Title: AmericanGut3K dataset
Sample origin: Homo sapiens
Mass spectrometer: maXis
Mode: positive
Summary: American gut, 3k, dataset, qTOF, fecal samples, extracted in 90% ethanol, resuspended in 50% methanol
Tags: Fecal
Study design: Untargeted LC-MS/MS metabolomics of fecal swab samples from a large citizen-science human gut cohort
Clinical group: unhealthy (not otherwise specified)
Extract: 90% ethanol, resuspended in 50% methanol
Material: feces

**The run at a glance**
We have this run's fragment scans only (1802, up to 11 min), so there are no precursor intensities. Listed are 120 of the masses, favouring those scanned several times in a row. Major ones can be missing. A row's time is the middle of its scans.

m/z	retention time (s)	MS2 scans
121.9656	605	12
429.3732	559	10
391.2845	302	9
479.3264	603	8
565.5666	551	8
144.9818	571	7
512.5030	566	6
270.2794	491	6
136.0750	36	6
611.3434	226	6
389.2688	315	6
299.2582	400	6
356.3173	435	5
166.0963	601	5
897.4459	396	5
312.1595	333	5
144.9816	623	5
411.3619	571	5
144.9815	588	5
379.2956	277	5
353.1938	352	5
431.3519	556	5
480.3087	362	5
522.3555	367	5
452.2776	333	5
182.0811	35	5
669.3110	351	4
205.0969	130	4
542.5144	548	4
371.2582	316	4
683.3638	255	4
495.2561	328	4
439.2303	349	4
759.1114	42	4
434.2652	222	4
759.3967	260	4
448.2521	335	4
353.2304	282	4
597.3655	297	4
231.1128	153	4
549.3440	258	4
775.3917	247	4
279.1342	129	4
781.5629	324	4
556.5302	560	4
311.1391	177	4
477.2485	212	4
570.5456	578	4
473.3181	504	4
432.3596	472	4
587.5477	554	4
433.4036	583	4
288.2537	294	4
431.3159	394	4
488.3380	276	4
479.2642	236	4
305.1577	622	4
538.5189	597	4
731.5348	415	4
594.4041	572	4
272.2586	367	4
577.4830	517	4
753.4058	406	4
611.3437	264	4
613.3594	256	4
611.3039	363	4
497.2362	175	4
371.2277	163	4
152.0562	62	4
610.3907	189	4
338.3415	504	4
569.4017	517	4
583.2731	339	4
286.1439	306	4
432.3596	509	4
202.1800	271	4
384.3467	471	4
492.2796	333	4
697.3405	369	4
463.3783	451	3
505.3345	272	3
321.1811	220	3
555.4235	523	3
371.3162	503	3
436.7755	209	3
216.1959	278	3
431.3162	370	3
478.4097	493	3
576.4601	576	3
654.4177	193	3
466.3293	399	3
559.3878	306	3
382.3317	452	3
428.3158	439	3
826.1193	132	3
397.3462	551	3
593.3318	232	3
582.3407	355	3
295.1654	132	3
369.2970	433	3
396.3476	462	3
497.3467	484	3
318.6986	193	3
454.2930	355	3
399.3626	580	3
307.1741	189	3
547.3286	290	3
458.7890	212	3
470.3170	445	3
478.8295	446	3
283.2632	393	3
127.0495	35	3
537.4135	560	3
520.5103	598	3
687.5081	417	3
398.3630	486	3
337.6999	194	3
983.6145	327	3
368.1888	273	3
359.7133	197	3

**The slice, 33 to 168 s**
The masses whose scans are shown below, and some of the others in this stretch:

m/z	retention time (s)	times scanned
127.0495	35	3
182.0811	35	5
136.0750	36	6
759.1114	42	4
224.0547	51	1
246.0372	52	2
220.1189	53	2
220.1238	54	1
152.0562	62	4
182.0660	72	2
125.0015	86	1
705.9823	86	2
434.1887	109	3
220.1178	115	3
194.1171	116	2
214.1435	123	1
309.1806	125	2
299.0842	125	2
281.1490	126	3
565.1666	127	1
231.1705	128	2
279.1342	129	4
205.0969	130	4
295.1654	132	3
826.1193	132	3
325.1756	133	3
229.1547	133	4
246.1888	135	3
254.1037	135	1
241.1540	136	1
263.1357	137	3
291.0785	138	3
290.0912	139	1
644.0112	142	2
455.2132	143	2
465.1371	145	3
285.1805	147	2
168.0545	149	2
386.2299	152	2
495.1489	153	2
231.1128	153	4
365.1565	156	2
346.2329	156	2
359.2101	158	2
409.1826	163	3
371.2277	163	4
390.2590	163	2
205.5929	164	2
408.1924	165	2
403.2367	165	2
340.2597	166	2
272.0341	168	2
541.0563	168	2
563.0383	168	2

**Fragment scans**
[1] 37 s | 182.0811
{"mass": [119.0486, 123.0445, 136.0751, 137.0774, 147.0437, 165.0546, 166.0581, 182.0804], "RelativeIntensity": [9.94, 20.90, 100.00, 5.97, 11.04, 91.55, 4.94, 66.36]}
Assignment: Level 2: Tyrosine | C9H11NO3 | [M+H]+ | NC(Cc1ccc(O)cc1)C(=O)O Stereochemistry is not determined. Compound class: Organic acids and derivatives > Carboxylic acids and derivatives.
Peak formulas, by exact mass:
- 119.0486 C8H7O+ (loss of CH5NO2)
- 123.0445 C7H7O2+ (loss of C2H5NO)
- 136.0751 C8H10NO+ (loss of CH2O2)
- 147.0437 C9H7O2+ (loss of H2O + NH3)
- 165.0546 C9H9O3+ (loss of NH3)
- 182.0804 C9H12NO3+ precursor

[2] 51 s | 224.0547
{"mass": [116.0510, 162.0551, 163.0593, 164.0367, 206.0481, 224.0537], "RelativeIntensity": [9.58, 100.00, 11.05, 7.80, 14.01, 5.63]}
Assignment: Ion C10H10NO5+, likely [M+H]+ of C10H9NO5; structure open. A better scan would help confirm this. (p = 0.91).
Peak formulas, by exact mass:
- 162.0551 C9H8NO2+ (loss of CH2O3)
- 224.0537 C10H10NO5+ precursor
Candidates for C10H9NO5 [M+H]+, with the chance of each:
- 2,3-dihydro-3,5-dihydroxy-2-oxo-3-indoleacetic acid, O=C(O)CC1(O)C(=O)Nc2ccc(O)cc21 32%
- 3-(2-carboxyethanimidoyl)-2-hydroxybenzoic acid, N=C(CC(=O)O)c1cccc(C(=O)O)c1O 3%
- something else 65%

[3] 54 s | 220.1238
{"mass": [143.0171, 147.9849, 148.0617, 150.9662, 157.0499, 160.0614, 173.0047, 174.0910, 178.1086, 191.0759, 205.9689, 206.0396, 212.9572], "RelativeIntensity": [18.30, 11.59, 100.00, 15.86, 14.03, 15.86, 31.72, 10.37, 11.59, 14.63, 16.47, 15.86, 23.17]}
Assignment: No confident formula. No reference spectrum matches.

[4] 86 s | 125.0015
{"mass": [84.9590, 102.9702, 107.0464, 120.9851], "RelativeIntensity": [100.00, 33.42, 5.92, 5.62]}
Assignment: Likely inorganic or metal-containing ion. (p = 0.80)

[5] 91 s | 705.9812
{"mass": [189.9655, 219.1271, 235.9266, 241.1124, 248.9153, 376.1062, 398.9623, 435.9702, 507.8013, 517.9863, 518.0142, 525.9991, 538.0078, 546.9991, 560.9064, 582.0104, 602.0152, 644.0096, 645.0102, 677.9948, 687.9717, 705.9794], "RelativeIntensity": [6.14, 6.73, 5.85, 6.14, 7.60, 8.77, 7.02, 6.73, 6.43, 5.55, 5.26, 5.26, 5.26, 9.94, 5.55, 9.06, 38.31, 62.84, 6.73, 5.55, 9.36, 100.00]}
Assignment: Ion C18H15FKN7O18P+; neutral C18H15FN7O18P, RDBE 15; structure open.
Peak formulas, by exact mass:
- 241.1124 C15H14FN2+
- 687.9717 C18H13FKN7O17P+ (loss of H2O)
- 705.9794 C18H15FKN7O18P+ precursor

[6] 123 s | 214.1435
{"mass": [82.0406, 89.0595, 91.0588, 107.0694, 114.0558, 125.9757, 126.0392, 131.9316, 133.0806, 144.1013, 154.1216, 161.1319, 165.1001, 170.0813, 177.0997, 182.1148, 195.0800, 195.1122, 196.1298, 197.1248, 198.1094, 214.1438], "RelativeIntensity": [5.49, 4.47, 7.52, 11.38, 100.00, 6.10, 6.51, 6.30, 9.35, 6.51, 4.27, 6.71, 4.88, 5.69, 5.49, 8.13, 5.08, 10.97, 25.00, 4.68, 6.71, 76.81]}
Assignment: Composition C11H20NO3+; not identified further. A better scan would help confirm this.

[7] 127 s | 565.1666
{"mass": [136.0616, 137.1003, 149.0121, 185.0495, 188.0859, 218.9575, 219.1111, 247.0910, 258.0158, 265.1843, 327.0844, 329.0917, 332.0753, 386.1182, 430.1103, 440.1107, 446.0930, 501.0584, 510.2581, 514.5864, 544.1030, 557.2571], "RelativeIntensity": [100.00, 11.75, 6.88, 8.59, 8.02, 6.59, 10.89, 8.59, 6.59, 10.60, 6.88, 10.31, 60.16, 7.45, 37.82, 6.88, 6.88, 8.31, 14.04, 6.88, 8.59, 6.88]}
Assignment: Best ion formula, uncertain: C20H26N10O8P+. (p = 0.66). Class: Purine nucleotides.
Peak formulas, by exact mass:
- 136.0616 C5H6N5+
- 258.0158 C9H9NO6P+
- 327.0844 C12H16N4O5P+
- 446.0930 C12H17N9O8P+
Candidates for C20H25N10O8P [M+H]+, with the chance of each:
- dApdA, Nc1ncnc2c1ncn2C1CC(O)C(COP(=O)(O)OC2CC(n3cnc4c(N)ncnc43)OC2CO)O1 21%
- Nc1ncnc2c1ncn2C1CC(O)C(COP(=O)(O)OC2CC(CO)OC2n2cnc3c(N)ncnc32)O1 11%
- Cc1cn(C2CC(N=[N+]=[N-])C(COP(=O)(O)OCC3CCC(n4cnc5c(N)ncnc54)O3)O2)c(=O)[nH]c1=O 9%
- Nc1ncnc2c1ncn2C1CC(O)C(COP(=O)(O)OCC2OC(n3cnc4c(N)ncnc43)CC2O)O1 4%
- something else 55%

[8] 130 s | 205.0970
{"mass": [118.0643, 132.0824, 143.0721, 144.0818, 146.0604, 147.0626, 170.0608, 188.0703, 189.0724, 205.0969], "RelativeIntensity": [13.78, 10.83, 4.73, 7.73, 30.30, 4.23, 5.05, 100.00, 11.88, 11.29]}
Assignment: Putatively Tryptophan (C11H12N2O2, [M+H]+): NC(Cc1c[nH]c2ccccc12)C(=O)O The isomer O=C(O)CNCc1c[nH]c2ccccc12 fits about as well. Compound class: Indoles and derivatives.
Peak formulas, by exact mass:
- 118.0643 C8H8N+ (loss of C3H5NO2)
- 146.0604 C9H8NO+ (loss of C2H5NO)
- 188.0703 C11H10NO2+ (loss of NH3)
- 205.0969 C11H13N2O2+ precursor

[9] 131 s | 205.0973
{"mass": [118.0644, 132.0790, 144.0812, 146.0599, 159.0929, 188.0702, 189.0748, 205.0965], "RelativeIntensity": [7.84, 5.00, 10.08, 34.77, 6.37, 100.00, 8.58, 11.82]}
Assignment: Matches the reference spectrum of Tryptophan. Formula C11H12N2O2, ion [M+H]+, structure NC(Cc1c[nH]c2ccccc12)C(=O)O. Could also be O=C(O)CNCc1c[nH]c2ccccc12. Belongs to Organoheterocyclic compounds / Indoles and derivatives.
Peak formulas, by exact mass:
- 118.0644 C8H8N+ (loss of C3H5NO2)
- 144.0812 C10H10N+ (loss of CH3NO2)
- 146.0599 C9H8NO+ (loss of C2H5NO)
- 188.0702 C11H10NO2+ (loss of NH3)
- 205.0965 C11H13N2O2+ precursor

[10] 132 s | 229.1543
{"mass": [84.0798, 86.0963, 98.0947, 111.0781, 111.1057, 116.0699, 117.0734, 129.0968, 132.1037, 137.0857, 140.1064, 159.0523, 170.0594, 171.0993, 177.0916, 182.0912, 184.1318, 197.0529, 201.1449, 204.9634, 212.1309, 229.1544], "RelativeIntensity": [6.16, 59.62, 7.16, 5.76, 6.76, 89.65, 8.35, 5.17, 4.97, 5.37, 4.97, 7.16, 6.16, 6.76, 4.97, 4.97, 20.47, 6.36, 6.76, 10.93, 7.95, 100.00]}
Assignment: Ion C11H21N2O3+, likely [M+H]+ of C11H20N2O3; structure open. (p = 0.90). Class: Carboxylic acids and derivatives.
Peak formulas, by exact mass:
- 84.0798 C5H10N+
- 86.0963 C5H12N+
- 116.0699 C5H10NO2+
- 140.1064 C8H14NO+ (loss of C3H7NO2)
- 184.1318 C10H18NO2+ (loss of CH3NO)
- 229.1544 C11H21N2O3+ precursor

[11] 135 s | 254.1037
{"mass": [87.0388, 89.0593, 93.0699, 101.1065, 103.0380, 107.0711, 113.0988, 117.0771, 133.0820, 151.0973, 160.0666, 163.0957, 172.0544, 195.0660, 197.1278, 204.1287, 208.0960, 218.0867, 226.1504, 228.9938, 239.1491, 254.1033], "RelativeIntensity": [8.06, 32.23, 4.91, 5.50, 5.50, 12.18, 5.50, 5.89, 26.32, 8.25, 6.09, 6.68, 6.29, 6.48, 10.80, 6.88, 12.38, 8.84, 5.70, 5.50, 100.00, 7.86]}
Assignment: By mass alone: 163.0957 C7H15O4+, 89.0593 C4H9O2+. No confident formula. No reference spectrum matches.

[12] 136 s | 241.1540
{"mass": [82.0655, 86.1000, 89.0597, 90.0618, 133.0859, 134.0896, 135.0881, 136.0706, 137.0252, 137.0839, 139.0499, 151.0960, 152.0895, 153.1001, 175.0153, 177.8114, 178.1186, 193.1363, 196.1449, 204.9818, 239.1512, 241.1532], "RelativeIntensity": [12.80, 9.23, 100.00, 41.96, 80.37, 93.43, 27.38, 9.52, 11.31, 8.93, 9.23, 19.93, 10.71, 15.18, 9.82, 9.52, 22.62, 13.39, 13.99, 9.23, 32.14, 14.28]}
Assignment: By mass alone: 139.0499 C6H7N2O2+, 133.0859 C6H13O3+, 89.0597 C4H9O2+. No confident formula. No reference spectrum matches.

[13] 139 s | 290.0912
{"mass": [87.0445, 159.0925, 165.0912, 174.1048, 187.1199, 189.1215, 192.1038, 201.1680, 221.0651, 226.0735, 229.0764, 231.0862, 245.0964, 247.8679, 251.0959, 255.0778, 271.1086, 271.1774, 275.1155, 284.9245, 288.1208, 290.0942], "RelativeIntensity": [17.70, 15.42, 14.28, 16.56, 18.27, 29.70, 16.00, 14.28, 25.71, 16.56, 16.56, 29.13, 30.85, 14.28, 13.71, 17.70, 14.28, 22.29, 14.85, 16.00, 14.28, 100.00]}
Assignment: Best ion formula, uncertain: C12H14FN3NaO3+. Another ion of the same compound would help confirm this.

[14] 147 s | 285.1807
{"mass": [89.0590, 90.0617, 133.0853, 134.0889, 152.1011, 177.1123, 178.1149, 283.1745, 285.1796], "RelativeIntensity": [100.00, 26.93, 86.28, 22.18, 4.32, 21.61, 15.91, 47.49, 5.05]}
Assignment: Composition C14H25N2O4+; not identified further. Another ion of the same compound would help confirm this. (p = 0.90)

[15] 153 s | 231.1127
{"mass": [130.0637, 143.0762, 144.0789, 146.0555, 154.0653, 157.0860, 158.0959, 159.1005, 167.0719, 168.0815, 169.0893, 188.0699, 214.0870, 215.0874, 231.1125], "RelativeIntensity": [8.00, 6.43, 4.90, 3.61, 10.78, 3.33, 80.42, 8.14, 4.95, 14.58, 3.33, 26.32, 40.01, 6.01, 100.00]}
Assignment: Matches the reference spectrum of Tetrahydroharman-3-carboxylic acid. Formula C13H14N2O2, ion [M+H]+, structure [nH]1c2c(c3ccccc13)CC(C(=O)O)NC2C. Belongs to Harmala alkaloids.
Peak formulas, by exact mass:
- 154.0653 C11H8N+ (loss of C2H7NO2)
- 158.0959 C11H12N+ (loss of C2H3NO2)
- 188.0699 C11H10NO2+ (loss of C2H5N)
- 231.1125 C13H15N2O2+ precursor

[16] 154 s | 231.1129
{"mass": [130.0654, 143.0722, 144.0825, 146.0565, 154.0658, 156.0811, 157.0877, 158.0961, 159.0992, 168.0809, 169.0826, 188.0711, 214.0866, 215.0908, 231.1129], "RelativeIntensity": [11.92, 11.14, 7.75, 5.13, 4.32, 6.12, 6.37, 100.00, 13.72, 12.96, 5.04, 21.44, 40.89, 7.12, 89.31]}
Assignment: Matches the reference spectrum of Tetrahydroharman-3-carboxylic acid. Formula C13H14N2O2, ion [M+H]+, structure c1ccc2c3c([nH]c2c1)C(C)NC(C(=O)O)C3. Class: Alkaloids and derivatives > Harmala alkaloids.
Peak formulas, by exact mass:
- 130.0654 C9H8N+ indolylmethyl (quinolinium)
- 143.0722 C10H9N+•
- 158.0961 C11H12N+ (loss of C2H3NO2)
- 168.0809 C12H10N+ (loss of CH5NO2)
- 214.0866 C13H12NO2+ (loss of NH3)
- 231.1129 C13H15N2O2+ precursor

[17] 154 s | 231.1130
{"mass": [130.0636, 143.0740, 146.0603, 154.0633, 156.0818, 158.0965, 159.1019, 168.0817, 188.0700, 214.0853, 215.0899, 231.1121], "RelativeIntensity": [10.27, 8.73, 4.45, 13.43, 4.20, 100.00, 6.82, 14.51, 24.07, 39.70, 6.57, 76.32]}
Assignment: Putatively Tetrahydroharman-3-carboxylic acid (C13H14N2O2, [M+H]+): CC1NC(C(=O)O)Cc2c1[nH]c1ccccc21. Compound class: Alkaloids and derivatives > Harmala alkaloids.
Peak formulas, by exact mass:
- 146.0603 C9H8NO+ (loss of C4H7NO)
- 158.0965 C11H12N+ (loss of C2H3NO2)
- 188.0700 C11H10NO2+ (loss of C2H5N)
- 214.0853 C13H12NO2+ (loss of NH3)
- 231.1121 C13H15N2O2+ precursor

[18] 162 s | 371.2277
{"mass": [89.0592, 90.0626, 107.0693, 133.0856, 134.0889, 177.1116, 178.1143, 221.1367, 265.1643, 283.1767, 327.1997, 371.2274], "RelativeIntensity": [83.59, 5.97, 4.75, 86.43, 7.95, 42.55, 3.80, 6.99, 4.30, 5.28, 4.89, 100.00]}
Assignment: Best structure, with high confidence: Octaethylene glycol, OCCOCCOCCOCCOCCOCCOCCOCCO (C16H34O9, [M+H]+). (p = 0.91). Class: Organooxygen compounds.
Peak formulas, by exact mass:
- 89.0592 C4H9O2+ (*CCOCCO)
- 107.0693 C4H11O3+ (*OCCOCCO)
- 133.0856 C6H13O3+ (*CCOCCOCCO)
- 177.1116 C8H17O4+ (*CCOCCOCCOCCO)
- 265.1643 C12H25O6+ (*CCOCCOCCOCCOCCOCCO)
- 327.1997 C14H31O8+ (loss of C2H4O)
- 371.2274 C16H35O9+ precursor
Candidates for C16H34O9 [M+H]+, with the chance of each:
- Octaethylene glycol, OCCOCCOCCOCCOCCOCCOCCOCCO 91%
- something else 9%

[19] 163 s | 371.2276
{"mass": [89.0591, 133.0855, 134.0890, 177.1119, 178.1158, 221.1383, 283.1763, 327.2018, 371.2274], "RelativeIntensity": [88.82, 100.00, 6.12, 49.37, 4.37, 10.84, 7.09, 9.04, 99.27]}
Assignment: Composition C16H35O9+; not identified further. (p = 0.99). Class: Organooxygen compounds.
Peak formulas, by exact mass:
- 89.0591 C4H9O2+
- 133.0855 C6H13O3+
- 177.1119 C8H17O4+
- 221.1383 C10H21O5+
- 371.2274 C16H35O9+ precursor

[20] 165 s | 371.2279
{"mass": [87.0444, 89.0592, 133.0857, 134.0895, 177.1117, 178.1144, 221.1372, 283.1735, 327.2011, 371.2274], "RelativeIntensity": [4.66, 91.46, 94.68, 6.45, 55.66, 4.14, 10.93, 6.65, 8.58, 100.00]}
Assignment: Composition C16H35O9+; not identified further. (p = 0.99). Class: Organooxygen compounds.
Peak formulas, by exact mass:
- 87.0444 C4H7O2+
- 89.0592 C4H9O2+
- 133.0857 C6H13O3+
- 177.1117 C8H17O4+
- 221.1372 C10H21O5+
- 283.1735 C12H27O7+ (loss of C4H8O2)
- 327.2011 C14H31O8+ (loss of C2H4O)
- 371.2274 C16H35O9+ precursor

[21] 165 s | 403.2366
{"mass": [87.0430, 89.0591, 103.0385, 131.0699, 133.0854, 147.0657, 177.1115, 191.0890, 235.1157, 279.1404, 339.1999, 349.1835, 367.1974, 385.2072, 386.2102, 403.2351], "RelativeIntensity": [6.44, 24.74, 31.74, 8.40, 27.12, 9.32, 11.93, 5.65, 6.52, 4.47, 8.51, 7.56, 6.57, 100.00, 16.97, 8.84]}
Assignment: Reads as magnesium adduct ion (MgC14H36N4O6Na+). (p = 0.73)

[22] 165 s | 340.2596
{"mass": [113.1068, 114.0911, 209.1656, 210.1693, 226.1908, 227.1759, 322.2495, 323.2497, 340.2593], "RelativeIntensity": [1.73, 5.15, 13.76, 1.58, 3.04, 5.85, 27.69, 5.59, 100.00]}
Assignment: Best ion formula, uncertain: C18H34N3O3+. A better scan would help confirm this.

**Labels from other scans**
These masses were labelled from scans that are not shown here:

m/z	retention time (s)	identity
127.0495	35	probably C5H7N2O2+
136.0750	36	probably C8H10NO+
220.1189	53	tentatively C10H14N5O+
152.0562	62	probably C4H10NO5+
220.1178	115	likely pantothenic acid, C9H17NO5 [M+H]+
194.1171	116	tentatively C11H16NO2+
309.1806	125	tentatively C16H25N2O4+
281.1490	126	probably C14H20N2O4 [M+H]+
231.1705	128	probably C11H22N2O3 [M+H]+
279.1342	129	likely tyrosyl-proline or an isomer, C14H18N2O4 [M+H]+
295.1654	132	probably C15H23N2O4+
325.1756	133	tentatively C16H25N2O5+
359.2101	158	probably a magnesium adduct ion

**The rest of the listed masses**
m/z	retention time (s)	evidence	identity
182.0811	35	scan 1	putatively Tyrosine, C9H11NO3 [M+H]+
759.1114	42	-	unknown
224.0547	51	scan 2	probably C10H9NO5 [M+H]+
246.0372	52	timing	probably [M+Na]+ of the molecule that gives 224.0547 (C10H9NO5)
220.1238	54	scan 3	unknown
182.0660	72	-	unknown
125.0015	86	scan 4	probably an inorganic or metal-containing ion
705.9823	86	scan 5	C18H15FKN7O18P+
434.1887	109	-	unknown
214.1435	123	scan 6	probably C11H20NO3+
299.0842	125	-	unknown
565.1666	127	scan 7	tentatively C20H26N10O8P+
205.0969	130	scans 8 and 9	putatively Tryptophan or an isomer, C11H12N2O2 [M+H]+
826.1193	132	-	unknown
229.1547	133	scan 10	probably C11H20N2O3 [M+H]+
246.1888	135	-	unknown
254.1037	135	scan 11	unknown
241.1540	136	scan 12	unknown
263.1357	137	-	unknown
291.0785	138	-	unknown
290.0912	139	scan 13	tentatively C12H14FN3NaO3+
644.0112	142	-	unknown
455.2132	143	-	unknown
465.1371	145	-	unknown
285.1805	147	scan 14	probably C14H25N2O4+
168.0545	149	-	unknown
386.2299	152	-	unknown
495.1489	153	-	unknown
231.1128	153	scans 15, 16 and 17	putatively Tetrahydroharman-3-carboxylic acid, C13H14N2O2 [M+H]+
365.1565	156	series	likely an ethoxylated polymer, in a series 44.026 Da apart in neutral mass
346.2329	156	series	likely an ethoxylated polymer, in a series 44.026 Da apart in neutral mass
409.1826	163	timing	probably [M+K]+ of the molecule that gives 371.2277 (Octaethylene glycol), usually a lab contaminant
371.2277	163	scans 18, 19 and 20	Octaethylene glycol, C16H34O9 [M+H]+, usually a lab contaminant
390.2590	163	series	likely an ethoxylated polymer, in a series 44.026 Da apart in neutral mass
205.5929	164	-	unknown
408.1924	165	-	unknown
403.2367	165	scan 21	probably a magnesium adduct ion
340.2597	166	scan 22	tentatively C18H34N3O3+
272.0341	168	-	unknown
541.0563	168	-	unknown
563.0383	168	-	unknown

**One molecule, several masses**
- At 51 s, 2 masses probably come from one molecule, C10H9NO5: 224.0547 [M+H]+ and 246.0372 [M+Na]+.
- At 163 s, 2 masses probably come from one molecule, Octaethylene glycol (C16H34O9), usually a lab contaminant: 371.2277 [M+H]+ and 409.1826 [M+K]+.